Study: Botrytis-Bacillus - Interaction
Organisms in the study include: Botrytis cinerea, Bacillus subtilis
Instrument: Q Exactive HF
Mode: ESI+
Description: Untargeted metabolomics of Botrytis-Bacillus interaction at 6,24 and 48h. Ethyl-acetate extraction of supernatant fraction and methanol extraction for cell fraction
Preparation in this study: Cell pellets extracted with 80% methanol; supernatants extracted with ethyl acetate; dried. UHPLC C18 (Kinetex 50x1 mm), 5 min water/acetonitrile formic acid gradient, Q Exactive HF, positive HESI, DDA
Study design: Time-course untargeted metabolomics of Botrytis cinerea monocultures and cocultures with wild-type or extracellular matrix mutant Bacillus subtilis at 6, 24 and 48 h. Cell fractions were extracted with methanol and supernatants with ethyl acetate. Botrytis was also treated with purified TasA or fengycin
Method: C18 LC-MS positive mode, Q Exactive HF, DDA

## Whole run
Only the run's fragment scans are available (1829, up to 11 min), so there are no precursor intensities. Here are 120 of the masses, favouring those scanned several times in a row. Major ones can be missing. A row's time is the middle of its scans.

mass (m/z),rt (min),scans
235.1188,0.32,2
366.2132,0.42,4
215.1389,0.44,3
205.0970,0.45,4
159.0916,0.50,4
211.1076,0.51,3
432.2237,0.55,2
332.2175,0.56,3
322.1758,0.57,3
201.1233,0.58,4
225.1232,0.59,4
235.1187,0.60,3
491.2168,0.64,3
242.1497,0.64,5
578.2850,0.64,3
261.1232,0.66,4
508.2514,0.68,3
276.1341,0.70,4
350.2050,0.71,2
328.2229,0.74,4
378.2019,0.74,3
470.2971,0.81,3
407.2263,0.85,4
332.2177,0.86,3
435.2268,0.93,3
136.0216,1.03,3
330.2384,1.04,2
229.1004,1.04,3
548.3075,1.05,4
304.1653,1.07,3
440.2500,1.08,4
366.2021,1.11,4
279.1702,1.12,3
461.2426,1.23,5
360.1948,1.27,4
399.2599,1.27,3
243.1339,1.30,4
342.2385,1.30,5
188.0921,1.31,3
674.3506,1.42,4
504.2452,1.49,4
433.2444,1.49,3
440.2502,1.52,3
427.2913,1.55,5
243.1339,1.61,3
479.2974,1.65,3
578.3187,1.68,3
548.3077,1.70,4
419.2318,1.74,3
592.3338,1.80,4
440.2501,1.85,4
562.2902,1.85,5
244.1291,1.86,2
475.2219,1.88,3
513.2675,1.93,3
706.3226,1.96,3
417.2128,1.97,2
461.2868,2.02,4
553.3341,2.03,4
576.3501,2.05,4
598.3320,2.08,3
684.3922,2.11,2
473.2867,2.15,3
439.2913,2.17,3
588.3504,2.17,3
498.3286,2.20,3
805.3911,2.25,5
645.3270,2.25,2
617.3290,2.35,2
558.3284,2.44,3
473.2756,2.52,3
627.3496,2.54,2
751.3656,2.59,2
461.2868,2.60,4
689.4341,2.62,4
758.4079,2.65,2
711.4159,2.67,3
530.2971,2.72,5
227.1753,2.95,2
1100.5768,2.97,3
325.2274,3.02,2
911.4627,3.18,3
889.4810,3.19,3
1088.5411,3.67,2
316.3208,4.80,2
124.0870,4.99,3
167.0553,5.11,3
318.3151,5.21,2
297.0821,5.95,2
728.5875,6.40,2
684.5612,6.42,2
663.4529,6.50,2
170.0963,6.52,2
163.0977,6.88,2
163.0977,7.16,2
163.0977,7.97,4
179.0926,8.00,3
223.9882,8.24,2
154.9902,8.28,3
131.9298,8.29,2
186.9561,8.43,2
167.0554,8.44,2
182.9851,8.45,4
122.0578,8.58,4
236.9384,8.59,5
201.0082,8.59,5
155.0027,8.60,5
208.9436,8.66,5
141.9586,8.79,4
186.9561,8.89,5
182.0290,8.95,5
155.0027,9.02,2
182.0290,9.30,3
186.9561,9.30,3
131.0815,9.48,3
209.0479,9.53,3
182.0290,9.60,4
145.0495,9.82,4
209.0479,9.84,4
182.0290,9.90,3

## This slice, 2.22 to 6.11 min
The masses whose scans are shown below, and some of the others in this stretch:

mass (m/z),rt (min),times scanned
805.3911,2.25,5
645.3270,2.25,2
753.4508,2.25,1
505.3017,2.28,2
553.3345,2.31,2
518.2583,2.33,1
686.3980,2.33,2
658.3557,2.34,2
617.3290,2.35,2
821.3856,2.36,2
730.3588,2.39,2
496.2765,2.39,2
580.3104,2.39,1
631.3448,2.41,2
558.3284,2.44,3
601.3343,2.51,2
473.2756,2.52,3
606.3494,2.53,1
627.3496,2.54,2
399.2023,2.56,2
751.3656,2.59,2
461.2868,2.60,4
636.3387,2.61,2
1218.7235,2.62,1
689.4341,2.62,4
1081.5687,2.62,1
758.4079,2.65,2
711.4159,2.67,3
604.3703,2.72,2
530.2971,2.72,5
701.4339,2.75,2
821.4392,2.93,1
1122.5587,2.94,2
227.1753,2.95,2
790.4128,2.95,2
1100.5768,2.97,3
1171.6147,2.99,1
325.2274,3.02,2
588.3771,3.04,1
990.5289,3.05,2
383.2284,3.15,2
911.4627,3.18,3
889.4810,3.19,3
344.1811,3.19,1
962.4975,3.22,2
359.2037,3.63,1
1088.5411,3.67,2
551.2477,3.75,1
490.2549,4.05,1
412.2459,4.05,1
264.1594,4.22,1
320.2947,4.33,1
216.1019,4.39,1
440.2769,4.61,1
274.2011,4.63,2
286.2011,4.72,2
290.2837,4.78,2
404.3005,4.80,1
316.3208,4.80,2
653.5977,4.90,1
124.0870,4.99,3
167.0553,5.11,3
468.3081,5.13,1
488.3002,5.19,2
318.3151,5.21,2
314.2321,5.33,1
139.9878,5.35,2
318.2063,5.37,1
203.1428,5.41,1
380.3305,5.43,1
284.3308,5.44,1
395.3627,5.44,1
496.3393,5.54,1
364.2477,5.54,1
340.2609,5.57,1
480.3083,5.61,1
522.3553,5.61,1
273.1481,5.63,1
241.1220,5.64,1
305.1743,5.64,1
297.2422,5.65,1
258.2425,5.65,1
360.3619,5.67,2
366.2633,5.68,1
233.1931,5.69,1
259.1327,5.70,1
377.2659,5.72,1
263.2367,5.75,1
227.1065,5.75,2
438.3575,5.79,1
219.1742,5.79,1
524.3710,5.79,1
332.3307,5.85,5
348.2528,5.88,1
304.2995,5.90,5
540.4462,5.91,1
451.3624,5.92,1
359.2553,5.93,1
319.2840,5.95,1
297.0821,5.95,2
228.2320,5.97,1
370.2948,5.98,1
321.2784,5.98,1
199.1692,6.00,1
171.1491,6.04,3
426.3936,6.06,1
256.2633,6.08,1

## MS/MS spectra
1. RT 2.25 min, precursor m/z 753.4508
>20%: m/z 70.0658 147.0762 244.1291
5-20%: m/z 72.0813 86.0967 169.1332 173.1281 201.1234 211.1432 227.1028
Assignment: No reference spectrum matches. No formula scored well. Low-mass fragments fit 147.0762 C5H11N2O3+, 86.0967 C5H12N+, 72.0813 C4H10N+.

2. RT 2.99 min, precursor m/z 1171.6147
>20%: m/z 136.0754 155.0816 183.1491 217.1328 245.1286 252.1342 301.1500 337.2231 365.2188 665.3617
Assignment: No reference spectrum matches. No formula scored well. Low-mass fragments fit 155.0816 C7H11N2O2+, 136.0754 C8H10NO+.

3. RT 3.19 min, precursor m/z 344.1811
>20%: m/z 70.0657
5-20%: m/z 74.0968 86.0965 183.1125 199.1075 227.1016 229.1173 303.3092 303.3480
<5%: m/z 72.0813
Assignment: Likely Pro-Glu-Val, CC(C)C(NC(=O)C(CCC(=O)O)NC(=O)C1CCCN1)C(=O)O or a close isomer (C15H25N3O6, [M+H]+).
Peak assignments: 199.1075: C9H15N2O3+; 183.1125: C9H15N2O2+; 86.0965: C5H12N+; 74.0968: C4H12N+; 72.0813: C4H10N+; 70.0657: C4H8N+

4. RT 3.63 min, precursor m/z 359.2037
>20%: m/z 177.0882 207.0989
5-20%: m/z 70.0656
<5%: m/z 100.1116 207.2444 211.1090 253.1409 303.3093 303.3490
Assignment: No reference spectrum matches. No formula scored well. Low-mass fragments fit 70.0656 C4H8N+.

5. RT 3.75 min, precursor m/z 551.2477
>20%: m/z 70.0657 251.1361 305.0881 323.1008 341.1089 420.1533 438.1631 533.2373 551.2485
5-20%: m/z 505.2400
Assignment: Likely formula C27H36N4O7 ([M+Na]+, ion C27H36N4NaO7+). A better scan would help confirm this.
Peak assignments: 551.2485: C27H36N4NaO7+ (precursor); 533.2373: C27H34N4NaO6+; 438.1631: C21H25N3NaO6+; 420.1533: C21H23N3NaO5+; 341.1089: C13H17N4O7+; 323.1008: C16H16N2NaO4+; 305.0881: C13H13N4O5+; 70.0657: C4H8N+

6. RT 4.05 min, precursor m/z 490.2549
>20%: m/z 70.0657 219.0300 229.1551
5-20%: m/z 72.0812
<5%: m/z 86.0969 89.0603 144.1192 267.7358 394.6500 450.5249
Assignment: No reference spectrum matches. No formula scored well. Low-mass fragments fit 72.0812 C4H10N+, 70.0657 C4H8N+.

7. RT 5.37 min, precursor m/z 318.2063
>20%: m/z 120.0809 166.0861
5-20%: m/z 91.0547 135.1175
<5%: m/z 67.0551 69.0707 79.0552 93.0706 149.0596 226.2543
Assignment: Composition C19H28NO3+; not identified further. Likely class: Carboxylic acids and derivatives.
Peak assignments: 166.0861: C9H12NO2+; 135.1175: C10H15+; 120.0809: C8H10N+; 93.0706: C7H9+; 91.0547: C7H7+; 69.0707: C5H9+; 67.0551: C5H7+

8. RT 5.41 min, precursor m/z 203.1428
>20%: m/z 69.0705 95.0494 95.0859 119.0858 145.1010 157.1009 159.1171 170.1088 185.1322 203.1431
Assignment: Composition C14H19O+; not identified further.
Peak assignments: 203.1431: C14H19O+ (precursor); 185.1322: C14H17+; 170.1088: C13H14+•; 159.1171: C12H15+; 157.1009: C12H13+; 145.1010: C11H13+; 119.0858: C9H11+; 95.0859: C7H11+; 95.0494: C6H7O+; 69.0705: C5H9+

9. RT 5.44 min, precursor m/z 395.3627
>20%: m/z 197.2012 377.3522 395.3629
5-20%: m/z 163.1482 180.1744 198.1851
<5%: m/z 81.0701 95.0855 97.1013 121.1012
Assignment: Tentative composition C24H47N2O2+.
Peak assignments: 395.3629: C24H47N2O2+ (precursor); 377.3522: C24H45N2O+; 198.1851: C12H24NO+; 197.2012: C12H25N2+; 180.1744: C12H22N+; 163.1482: C12H19+; 121.1012: C9H13+; 97.1013: C7H13+; 95.0855: C7H11+; 81.0701: C6H9+

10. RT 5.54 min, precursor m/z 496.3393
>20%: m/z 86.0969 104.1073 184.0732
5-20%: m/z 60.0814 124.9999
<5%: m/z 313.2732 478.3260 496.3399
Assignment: Level 3: LPC 16:0 | C24H50NO7P | [M+H]+. The spectrum gives chain length, not branching or attachment site.
Peak assignments: 496.3399: C24H51NO7P+ (precursor); 184.0732: C5H15NO4P+; 124.9999: C2H6O4P+; 104.1073: C5H14NO+; 86.0969: C5H12N+; 60.0814: C3H10N+

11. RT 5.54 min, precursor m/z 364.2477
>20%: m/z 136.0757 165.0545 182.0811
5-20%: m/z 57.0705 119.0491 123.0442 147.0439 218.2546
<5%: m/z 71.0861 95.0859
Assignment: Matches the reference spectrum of N-Dodecanoyl-L-Tyrosine. Formula C21H33NO4, ion [M+H]+, structure C(CCC)CCCCCCCC(=O)NC(Cc1ccc(O)cc1)C(=O)O. Chain isomers are possible. (Organic acids and derivatives / Carboxylic acids and derivatives).
Peak assignments: 182.0811: C9H12NO3+; 165.0545: C9H9O3+; 147.0439: C9H7O2+; 136.0757: C8H10NO+; 123.0442: C7H7O2+; 119.0491: C8H7O+; 95.0859: C7H11+; 71.0861: C5H11+; 57.0705: C4H9+

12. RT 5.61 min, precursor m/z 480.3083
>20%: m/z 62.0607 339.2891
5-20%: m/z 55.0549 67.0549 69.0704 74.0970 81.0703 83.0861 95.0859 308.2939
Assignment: [M+H]+ of LPE 18:1, C23H46NO7P (rule-based lipid annotation).
Peak assignments: 339.2891: C21H39O3+; 95.0859: C7H11+; 83.0861: C6H11+; 81.0703: C6H9+; 74.0970: C4H12N+; 69.0704: C5H9+; 67.0549: C5H7+; 62.0607: C2H8NO+; 55.0549: C4H7+

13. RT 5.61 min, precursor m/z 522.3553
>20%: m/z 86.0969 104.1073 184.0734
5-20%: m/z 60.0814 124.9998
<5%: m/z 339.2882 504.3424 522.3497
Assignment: LPC 18:1, C26H52NO7P, [M+H]+; lysophosphatidylcholine by its class-specific fragments.
Peak assignments: 184.0734: C5H15NO4P+; 124.9998: C2H6O4P+; 104.1073: C5H14NO+; 86.0969: C5H12N+; 60.0814: C3H10N+

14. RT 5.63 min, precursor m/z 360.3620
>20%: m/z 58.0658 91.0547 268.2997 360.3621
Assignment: Cetalkonium, CCCCCCCCCCCCCCCC[N+](C)(C)Cc1ccccc1 or a close isomer (C25H46N, [M]+). Likely class: Benzene and substituted derivatives.
Peak assignments: 360.3621: C25H46N+ (precursor); 268.2997: C18H38N+; 91.0547: C7H7+; 58.0658: C3H8N+

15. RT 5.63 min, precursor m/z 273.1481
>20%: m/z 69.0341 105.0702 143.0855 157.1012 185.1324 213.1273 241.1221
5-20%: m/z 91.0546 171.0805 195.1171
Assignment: Composition C17H21O3+; not identified further.
Peak assignments: 241.1221: C16H17O2+; 213.1273: C15H17O+; 195.1171: C15H15+; 185.1324: C14H17+; 171.0805: C12H11O+; 157.1012: C12H13+; 143.0855: C11H11+; 105.0702: C8H9+; 91.0546: C7H7+; 69.0341: C4H5O+

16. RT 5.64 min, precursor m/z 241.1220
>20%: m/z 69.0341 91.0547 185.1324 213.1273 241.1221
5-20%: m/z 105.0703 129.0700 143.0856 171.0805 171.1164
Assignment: Composition C16H17O2+; not identified further.
Peak assignments: 241.1221: C16H17O2+ (precursor); 213.1273: C15H17O+; 185.1324: C14H17+; 171.1164: C13H15+; 171.0805: C12H11O+; 143.0856: C11H11+; 129.0700: C10H9+; 105.0703: C8H9+; 91.0547: C7H7+; 69.0341: C4H5O+

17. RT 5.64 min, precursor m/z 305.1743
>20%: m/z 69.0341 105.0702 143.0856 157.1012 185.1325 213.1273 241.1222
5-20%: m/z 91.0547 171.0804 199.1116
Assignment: Composition C18H25O4+; not identified further.
Peak assignments: 241.1222: C16H17O2+; 213.1273: C15H17O+; 199.1116: C14H15O+; 185.1325: C14H17+; 171.0804: C12H11O+; 157.1012: C12H13+; 143.0856: C11H11+; 105.0702: C8H9+; 91.0547: C7H7+; 69.0341: C4H5O+

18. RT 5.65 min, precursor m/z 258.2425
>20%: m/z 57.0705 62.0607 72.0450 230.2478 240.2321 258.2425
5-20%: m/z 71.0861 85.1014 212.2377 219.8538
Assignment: Likely formula C15H31NO2 ([M+H]+, ion C15H32NO2+). Likely class: Carboxylic acids and derivatives.
Ranked candidates for C15H31NO2 [M+H]+: CCCCCCCCCCCCN(C=O)CCO (in silico): 0.20; other: 0.80
Peak assignments: 258.2425: C15H32NO2+ (precursor); 240.2321: C15H30NO+; 230.2478: C14H32NO+; 212.2377: C14H30N+; 85.1014: C6H13+; 72.0450: C3H6NO+; 71.0861: C5H11+; 62.0607: C2H8NO+; 57.0705: C4H9+

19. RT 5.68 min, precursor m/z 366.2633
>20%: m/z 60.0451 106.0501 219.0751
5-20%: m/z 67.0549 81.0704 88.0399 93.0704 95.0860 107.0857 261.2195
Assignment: Likely formula C21H35NO4 ([M+H]+, ion C21H36NO4+). Likely class: Carboxylic acids and derivatives.
Peak assignments: 107.0857: C8H11+; 106.0501: C3H8NO3+; 95.0860: C7H11+; 93.0704: C7H9+; 88.0399: C3H6NO2+; 81.0704: C6H9+; 67.0549: C5H7+; 60.0451: C2H6NO+

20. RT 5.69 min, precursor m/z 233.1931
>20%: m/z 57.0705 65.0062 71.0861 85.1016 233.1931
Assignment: Likely formula C13H28OS ([M+H]+, ion C13H29OS+).
Ranked candidates for C13H28OS [M+H]+: 1-methylsulfinyldodecane, CCCCCCCCCCCCS(C)=O: 0.47; other: 0.53
Peak assignments: 233.1931: C13H29OS+ (precursor); 85.1016: C6H13+; 71.0861: C5H11+; 65.0062: CH5OS+; 57.0705: C4H9+

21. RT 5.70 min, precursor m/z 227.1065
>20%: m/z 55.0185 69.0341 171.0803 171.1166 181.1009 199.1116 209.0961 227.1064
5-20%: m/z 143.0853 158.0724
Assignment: Composition C15H15O2+; not identified further.
Peak assignments: 227.1064: C15H15O2+ (precursor); 209.0961: C15H13O+; 199.1116: C14H15O+; 181.1009: C14H13+; 171.1166: C13H15+; 171.0803: C12H11O+; 158.0724: C11H10O+•; 143.0853: C11H11+; 69.0341: C4H5O+; 55.0185: C3H3O+

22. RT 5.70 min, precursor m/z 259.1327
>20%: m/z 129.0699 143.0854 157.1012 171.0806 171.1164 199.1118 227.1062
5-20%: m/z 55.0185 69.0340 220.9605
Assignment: Composition C16H19O3+; not identified further.
Peak assignments: 227.1062: C15H15O2+; 199.1118: C14H15O+; 171.1164: C13H15+; 171.0806: C12H11O+; 157.1012: C12H13+; 143.0854: C11H11+; 129.0699: C10H9+; 69.0340: C4H5O+; 55.0185: C3H3O+

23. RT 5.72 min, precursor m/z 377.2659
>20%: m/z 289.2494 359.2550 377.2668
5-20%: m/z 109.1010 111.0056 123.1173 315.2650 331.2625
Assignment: Likely formula C21H38O4 ([M+Na]+, ion C21H38NaO4+).

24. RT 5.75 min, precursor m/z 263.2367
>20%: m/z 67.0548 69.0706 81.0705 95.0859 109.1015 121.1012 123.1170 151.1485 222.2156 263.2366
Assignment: Composition C18H31O+; not identified further. Likely class: Prenol lipids.
Peak assignments: 263.2366: C18H31O+ (precursor); 151.1485: C11H19+; 123.1170: C9H15+; 121.1012: C9H13+; 109.1015: C8H13+; 95.0859: C7H11+; 81.0705: C6H9+; 69.0706: C5H9+; 67.0548: C5H7+

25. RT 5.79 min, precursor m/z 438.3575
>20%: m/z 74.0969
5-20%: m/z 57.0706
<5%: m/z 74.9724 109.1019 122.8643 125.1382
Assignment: Composition C26H48NO4+; not identified further.
Peak assignments: 109.1019: C8H13+; 57.0706: C4H9+

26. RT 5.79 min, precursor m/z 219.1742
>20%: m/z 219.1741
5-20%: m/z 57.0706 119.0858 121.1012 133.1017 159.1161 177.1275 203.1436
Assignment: Composition C15H23O+; not identified further.
Ranked candidates for C15H22O [M+H]+: C=CCC1CC2CC1C1CC3(C)OC3CC21: 0.11; other: 0.89
Peak assignments: 219.1741: C15H23O+ (precursor); 203.1436: C14H19O+; 177.1275: C12H17O+; 159.1161: C12H15+; 133.1017: C10H13+; 121.1012: C9H13+; 119.0858: C9H11+; 57.0706: C4H9+

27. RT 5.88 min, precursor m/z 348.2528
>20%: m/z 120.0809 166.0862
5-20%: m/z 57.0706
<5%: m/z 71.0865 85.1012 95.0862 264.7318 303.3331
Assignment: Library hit: N-Dodecanoylphenylalanine; C21H33NO3; [M+H]+; c1cccc(CC(NC(=O)CCCCCCCCCCC)C(=O)O)c1. The spectrum does not place double bonds or branches.
Peak assignments: 166.0862: C9H12NO2+; 120.0809: C8H10N+; 95.0862: C7H11+; 85.1012: C6H13+; 71.0865: C5H11+; 57.0706: C4H9+

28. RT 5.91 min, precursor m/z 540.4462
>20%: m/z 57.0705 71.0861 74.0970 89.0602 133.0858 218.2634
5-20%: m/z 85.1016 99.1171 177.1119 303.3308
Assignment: Composition C28H62NO8+; not identified further. Likely class: Organooxygen compounds.
Peak assignments: 99.1171: C7H15+; 85.1016: C6H13+; 71.0861: C5H11+; 57.0705: C4H9+

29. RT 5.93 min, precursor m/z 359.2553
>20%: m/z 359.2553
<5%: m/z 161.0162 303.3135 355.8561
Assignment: Composition C21H36NaO3+; not identified further. Another ion of the same compound would help confirm this.

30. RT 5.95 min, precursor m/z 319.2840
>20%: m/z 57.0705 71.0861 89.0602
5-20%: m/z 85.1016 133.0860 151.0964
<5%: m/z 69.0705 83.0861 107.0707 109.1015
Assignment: Putatively Triethylene Glycol Monododecyl Ether (C18H38O4, [M+H]+): CCCCCCCCCCCCOCCOCCOCCO The spectrum does not place double bonds or branches.
Peak assignments: 151.0964: C6H15O4+; 107.0707: C4H11O3+; 85.1016: C6H13+; 71.0861: C5H11+; 57.0705: C4H9+

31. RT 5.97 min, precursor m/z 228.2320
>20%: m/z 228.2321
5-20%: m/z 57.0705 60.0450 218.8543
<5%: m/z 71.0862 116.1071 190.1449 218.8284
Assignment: Likely formula C14H29NO ([M+H]+, ion C14H30NO+).
Ranked candidates for C14H29NO [M+H]+: Tetradecanamide, CCCCCCCCCCCCCC(N)=O: 0.20; N-dodecylacetamide, CCCCCCCCCCCCNC(C)=O: 0.05; other: 0.75
Peak assignments: 228.2321: C14H30NO+ (precursor); 116.1071: C6H14NO+; 71.0862: C5H11+; 60.0450: C2H6NO+; 57.0705: C4H9+

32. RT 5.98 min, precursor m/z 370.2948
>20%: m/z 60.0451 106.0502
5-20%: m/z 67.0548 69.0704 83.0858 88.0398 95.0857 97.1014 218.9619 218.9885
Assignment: Composition C21H40NO4+; not identified further. Likely class: Carboxylic acids and derivatives.
Peak assignments: 106.0502: C3H8NO3+; 97.1014: C7H13+; 95.0857: C7H11+; 88.0398: C3H6NO2+; 83.0858: C6H11+; 69.0704: C5H9+; 67.0548: C5H7+; 60.0451: C2H6NO+

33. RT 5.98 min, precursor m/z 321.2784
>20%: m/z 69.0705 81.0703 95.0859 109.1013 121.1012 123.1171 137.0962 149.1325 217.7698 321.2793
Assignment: Composition C21H37O2+; not identified further.
Peak assignments: 321.2793: C21H37O2+ (precursor); 149.1325: C11H17+; 137.0962: C9H13O+; 123.1171: C9H15+; 121.1012: C9H13+; 109.1013: C8H13+; 95.0859: C7H11+; 81.0703: C6H9+; 69.0705: C5H9+

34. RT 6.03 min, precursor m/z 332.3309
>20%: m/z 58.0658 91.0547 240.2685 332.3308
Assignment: Benzyl-dimethyl-tetradecylammonium, CCCCCCCCCCCCCC[N+](C)(C)Cc1ccccc1 or a close isomer (C23H42N, [M]+). Likely class: Benzene and substituted derivatives.
Peak assignments: 332.3308: C23H42N+ (precursor); 240.2685: C16H34N+; 91.0547: C7H7+; 58.0658: C3H8N+

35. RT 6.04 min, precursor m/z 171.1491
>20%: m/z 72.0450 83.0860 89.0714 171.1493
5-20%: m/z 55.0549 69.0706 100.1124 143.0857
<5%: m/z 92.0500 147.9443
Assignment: Likely formula C9H18N2O ([M+H]+, ion C9H19N2O+).
Ranked candidates for C9H18N2O [M+H]+: 3-Cyclohexyl-1,1-dimethylurea, CN(C)C(=O)NC1CCCCC1: 0.49; other: 0.51
Peak assignments: 171.1493: C9H19N2O+ (precursor); 100.1124: C6H14N+; 89.0714: C3H9N2O+; 83.0860: C6H11+; 72.0450: C3H6NO+; 69.0706: C5H9+; 55.0549: C4H7+

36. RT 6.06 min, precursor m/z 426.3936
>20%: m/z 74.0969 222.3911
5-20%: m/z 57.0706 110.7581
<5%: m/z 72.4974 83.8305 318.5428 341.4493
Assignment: Tentative composition C26H52NO3+.
Peak assignments: 74.0969: C4H12N+; 57.0706: C4H9+

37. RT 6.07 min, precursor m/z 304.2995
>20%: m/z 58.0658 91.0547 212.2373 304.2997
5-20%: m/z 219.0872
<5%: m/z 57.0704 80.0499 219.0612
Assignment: Benzododecinium, CCCCCCCCCCCC[N+](C)(C)Cc1ccccc1 or a close isomer (C21H38N, [M]+). Likely class: Benzene and substituted derivatives.
Peak assignments: 304.2997: C21H38N+ (precursor); 212.2373: C14H30N+; 91.0547: C7H7+; 80.0499: C5H6N+; 58.0658: C3H8N+

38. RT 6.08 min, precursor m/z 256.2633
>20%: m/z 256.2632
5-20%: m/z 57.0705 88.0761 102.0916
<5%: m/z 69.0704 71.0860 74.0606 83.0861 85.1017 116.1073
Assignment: C16H33NO, seen as [M+H]+. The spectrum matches Palmitamide, CCCCCCCCCCCCCCCC(N)=O (MSI level 2). Lipid shorthand: FA 16:0 amide. Chain, branch and double-bond positions are not determined. Belongs to Fatty Acyls.
Peak assignments: 256.2632: C16H34NO+ (precursor); 116.1073: C6H14NO+; 102.0916: C5H12NO+; 88.0761: C4H10NO+; 85.1017: C6H13+; 83.0861: C6H11+; 74.0606: C3H8NO+; 71.0860: C5H11+; 69.0704: C5H9+; 57.0705: C4H9+

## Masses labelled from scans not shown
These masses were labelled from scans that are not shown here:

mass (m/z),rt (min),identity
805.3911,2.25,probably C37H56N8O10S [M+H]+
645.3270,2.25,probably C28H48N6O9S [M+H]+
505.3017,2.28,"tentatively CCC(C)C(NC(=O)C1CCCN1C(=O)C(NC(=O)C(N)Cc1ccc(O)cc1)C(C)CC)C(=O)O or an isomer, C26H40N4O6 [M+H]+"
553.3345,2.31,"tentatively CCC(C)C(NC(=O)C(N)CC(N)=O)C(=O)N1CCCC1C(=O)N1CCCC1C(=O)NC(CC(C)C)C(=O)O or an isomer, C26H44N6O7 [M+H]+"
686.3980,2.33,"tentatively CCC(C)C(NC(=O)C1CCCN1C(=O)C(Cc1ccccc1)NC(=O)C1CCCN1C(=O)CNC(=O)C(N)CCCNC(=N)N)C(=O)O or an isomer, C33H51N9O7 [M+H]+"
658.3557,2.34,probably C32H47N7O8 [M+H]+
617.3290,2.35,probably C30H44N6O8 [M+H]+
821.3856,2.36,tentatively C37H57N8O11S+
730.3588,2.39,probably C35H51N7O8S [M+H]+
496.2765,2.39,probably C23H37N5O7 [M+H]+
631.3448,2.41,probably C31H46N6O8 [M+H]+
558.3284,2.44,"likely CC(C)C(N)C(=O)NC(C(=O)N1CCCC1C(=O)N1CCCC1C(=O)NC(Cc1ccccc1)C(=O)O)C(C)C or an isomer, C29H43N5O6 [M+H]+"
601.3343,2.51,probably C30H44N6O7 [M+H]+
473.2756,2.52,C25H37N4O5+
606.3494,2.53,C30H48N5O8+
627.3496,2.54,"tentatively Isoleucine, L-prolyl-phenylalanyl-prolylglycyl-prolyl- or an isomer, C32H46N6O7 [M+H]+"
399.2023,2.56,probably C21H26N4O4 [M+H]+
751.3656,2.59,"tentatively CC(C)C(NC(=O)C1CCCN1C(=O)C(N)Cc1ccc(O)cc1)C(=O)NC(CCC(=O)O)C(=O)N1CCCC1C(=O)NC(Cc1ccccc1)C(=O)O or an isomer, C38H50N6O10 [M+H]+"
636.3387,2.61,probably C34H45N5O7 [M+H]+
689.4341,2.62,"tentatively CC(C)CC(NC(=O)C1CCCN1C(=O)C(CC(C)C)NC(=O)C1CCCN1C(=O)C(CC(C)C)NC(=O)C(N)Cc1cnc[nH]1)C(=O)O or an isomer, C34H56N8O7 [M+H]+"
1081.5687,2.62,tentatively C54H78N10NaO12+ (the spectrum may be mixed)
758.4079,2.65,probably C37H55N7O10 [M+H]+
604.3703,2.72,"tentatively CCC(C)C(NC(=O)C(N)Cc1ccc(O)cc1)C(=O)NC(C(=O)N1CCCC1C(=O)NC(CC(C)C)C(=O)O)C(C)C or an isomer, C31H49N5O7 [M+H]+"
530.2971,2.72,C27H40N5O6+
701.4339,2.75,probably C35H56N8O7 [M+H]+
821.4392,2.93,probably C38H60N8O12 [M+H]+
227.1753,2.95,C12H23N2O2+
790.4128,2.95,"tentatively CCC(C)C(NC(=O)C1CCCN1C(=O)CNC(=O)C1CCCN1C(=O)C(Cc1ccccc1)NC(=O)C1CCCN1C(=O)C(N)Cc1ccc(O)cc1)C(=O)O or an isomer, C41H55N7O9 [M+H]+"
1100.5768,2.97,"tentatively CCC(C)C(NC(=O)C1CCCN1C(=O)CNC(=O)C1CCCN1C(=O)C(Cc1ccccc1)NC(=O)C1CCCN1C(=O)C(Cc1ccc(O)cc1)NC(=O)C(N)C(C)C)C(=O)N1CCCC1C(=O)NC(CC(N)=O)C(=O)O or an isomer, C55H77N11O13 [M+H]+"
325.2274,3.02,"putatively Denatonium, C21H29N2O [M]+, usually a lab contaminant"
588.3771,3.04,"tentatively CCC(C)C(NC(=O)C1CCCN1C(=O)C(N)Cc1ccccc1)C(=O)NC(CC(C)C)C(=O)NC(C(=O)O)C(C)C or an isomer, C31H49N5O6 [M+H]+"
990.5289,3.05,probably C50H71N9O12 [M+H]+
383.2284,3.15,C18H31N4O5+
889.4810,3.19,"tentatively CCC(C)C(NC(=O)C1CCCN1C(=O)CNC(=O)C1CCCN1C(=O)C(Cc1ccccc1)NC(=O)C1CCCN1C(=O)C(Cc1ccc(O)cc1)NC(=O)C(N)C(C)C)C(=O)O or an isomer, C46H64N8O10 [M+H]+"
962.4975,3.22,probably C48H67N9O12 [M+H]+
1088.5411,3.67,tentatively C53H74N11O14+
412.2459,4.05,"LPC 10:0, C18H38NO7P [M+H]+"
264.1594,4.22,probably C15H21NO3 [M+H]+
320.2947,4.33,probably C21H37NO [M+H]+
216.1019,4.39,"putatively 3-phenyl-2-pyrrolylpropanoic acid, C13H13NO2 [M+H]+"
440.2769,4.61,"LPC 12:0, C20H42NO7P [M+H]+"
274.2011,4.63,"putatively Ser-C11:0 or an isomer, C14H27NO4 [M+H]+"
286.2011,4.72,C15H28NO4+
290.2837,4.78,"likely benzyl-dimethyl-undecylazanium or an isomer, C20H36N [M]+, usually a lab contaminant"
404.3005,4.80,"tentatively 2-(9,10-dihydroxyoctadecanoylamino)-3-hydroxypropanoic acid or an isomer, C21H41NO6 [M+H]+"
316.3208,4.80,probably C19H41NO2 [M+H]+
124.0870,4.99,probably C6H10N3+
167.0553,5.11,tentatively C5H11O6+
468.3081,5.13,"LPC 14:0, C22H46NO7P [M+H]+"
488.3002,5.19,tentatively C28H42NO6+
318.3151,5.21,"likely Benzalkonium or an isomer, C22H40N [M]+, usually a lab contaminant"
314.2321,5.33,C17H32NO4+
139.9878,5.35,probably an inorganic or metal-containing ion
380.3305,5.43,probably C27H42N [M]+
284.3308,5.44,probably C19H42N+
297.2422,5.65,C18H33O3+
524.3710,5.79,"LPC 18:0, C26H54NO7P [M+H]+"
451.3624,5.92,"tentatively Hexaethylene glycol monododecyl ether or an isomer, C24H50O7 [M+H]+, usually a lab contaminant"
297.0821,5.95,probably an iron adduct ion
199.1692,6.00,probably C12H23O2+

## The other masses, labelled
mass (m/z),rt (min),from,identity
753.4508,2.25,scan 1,not assigned
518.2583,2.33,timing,probably [M+Na]+ of the molecule that gives 496.2765 (C23H37N5O7)
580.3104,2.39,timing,probably [M+Na]+ of the molecule that gives 558.3284 (C29H43N5O6)
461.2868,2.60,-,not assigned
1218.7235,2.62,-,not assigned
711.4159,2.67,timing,probably [M+Na]+ of the molecule that gives 689.4341 (C34H56N8O7)
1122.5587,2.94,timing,probably [M+Na]+ of the molecule that gives 1100.5768 (C55H77N11O13)
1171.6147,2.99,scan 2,not assigned
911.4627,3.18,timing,probably [M+Na]+ of the molecule that gives 889.4810 (C46H64N8O10)
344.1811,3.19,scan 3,"likely Pro-Glu-Val or an isomer, C15H25N3O6 [M+H]+"
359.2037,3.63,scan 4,not assigned
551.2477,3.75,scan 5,probably C27H36N4O7 [M+Na]+
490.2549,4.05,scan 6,not assigned
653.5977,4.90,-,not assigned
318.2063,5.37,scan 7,C19H28NO3+
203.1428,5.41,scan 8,C14H19O+
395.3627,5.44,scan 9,tentatively C24H47N2O2+
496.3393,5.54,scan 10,"LPC 16:0, C24H50NO7P [M+H]+"
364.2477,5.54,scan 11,"putatively N-Dodecanoyl-L-Tyrosine or an isomer, C21H33NO4 [M+H]+"
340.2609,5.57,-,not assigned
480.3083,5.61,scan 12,"LPE 18:1, C23H46NO7P [M+H]+"
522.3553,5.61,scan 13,"LPC 18:1, C26H52NO7P [M+H]+"
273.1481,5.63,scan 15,C17H21O3+
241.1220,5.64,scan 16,C16H17O2+
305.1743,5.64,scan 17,C18H25O4+
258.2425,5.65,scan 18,probably C15H31NO2 [M+H]+
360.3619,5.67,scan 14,"Cetalkonium or an isomer, C25H46N [M]+, usually a lab contaminant"
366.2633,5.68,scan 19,probably C21H35NO4 [M+H]+
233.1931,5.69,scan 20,probably C13H28OS [M+H]+
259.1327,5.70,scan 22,C16H19O3+
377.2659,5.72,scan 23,probably C21H38O4 [M+Na]+
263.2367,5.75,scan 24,C18H31O+
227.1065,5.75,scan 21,C15H15O2+
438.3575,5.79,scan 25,C26H48NO4+
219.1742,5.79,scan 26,C15H23O+
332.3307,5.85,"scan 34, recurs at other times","Benzyl-dimethyl-tetradecylammonium or an isomer, C23H42N [M]+, usually a lab contaminant (perhaps background, or a peak's tail)"
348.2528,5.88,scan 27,"putatively N-Dodecanoylphenylalanine or an isomer, C21H33NO3 [M+H]+"
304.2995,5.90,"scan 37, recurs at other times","Benzododecinium or an isomer, C21H38N [M]+, usually a lab contaminant (perhaps background, or a peak's tail)"
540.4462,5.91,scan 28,C28H62NO8+
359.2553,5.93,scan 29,probably C21H36NaO3+
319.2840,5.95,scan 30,"putatively Triethylene Glycol Monododecyl Ether or an isomer, C18H38O4 [M+H]+, usually a lab contaminant"
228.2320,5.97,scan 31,probably C14H29NO [M+H]+
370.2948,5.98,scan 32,C21H40NO4+
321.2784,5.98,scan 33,C21H37O2+
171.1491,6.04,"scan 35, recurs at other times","probably C9H18N2O [M+H]+ (perhaps background, or a peak's tail)"
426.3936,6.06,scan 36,tentatively C26H52NO3+
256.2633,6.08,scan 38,"putatively Palmitamide or an isomer, C16H33NO [M+H]+, usually a lab contaminant"

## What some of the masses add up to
- At 2.39 min, 2 masses probably come from one molecule, C23H37N5O7: 496.2765 [M+H]+ and 518.2583 [M+Na]+.
- At 2.44 min, 2 masses probably come from one molecule, likely CC(C)C(N)C(=O)NC(C(=O)N1CCCC1C(=O)N1CCCC1C(=O)NC(Cc1ccccc1)C(=O)O)C(C)C or an isomer (C29H43N5O6): 558.3284 [M+H]+ and 580.3104 [M+Na]+.
- At 2.62 min, 2 masses probably come from one molecule, tentatively CC(C)CC(NC(=O)C1CCCN1C(=O)C(CC(C)C)NC(=O)C1CCCN1C(=O)C(CC(C)C)NC(=O)C(N)Cc1cnc[nH]1)C(=O)O or an isomer (C34H56N8O7): 689.4341 [M+H]+ and 711.4159 [M+Na]+.
- At 2.97 min, 2 masses probably come from one molecule, tentatively CCC(C)C(NC(=O)C1CCCN1C(=O)CNC(=O)C1CCCN1C(=O)C(Cc1ccccc1)NC(=O)C1CCCN1C(=O)C(Cc1ccc(O)cc1)NC(=O)C(N)C(C)C)C(=O)N1CCCC1C(=O)NC(CC(N)=O)C(=O)O or an isomer (C55H77N11O13): 1100.5768 [M+H]+ and 1122.5587 [M+Na]+.
- At 3.19 min, 2 masses probably come from one molecule, tentatively CCC(C)C(NC(=O)C1CCCN1C(=O)CNC(=O)C1CCCN1C(=O)C(Cc1ccccc1)NC(=O)C1CCCN1C(=O)C(Cc1ccc(O)cc1)NC(=O)C(N)C(C)C)C(=O)O or an isomer (C46H64N8O10): 889.4810 [M+H]+ and 911.4627 [M+Na]+.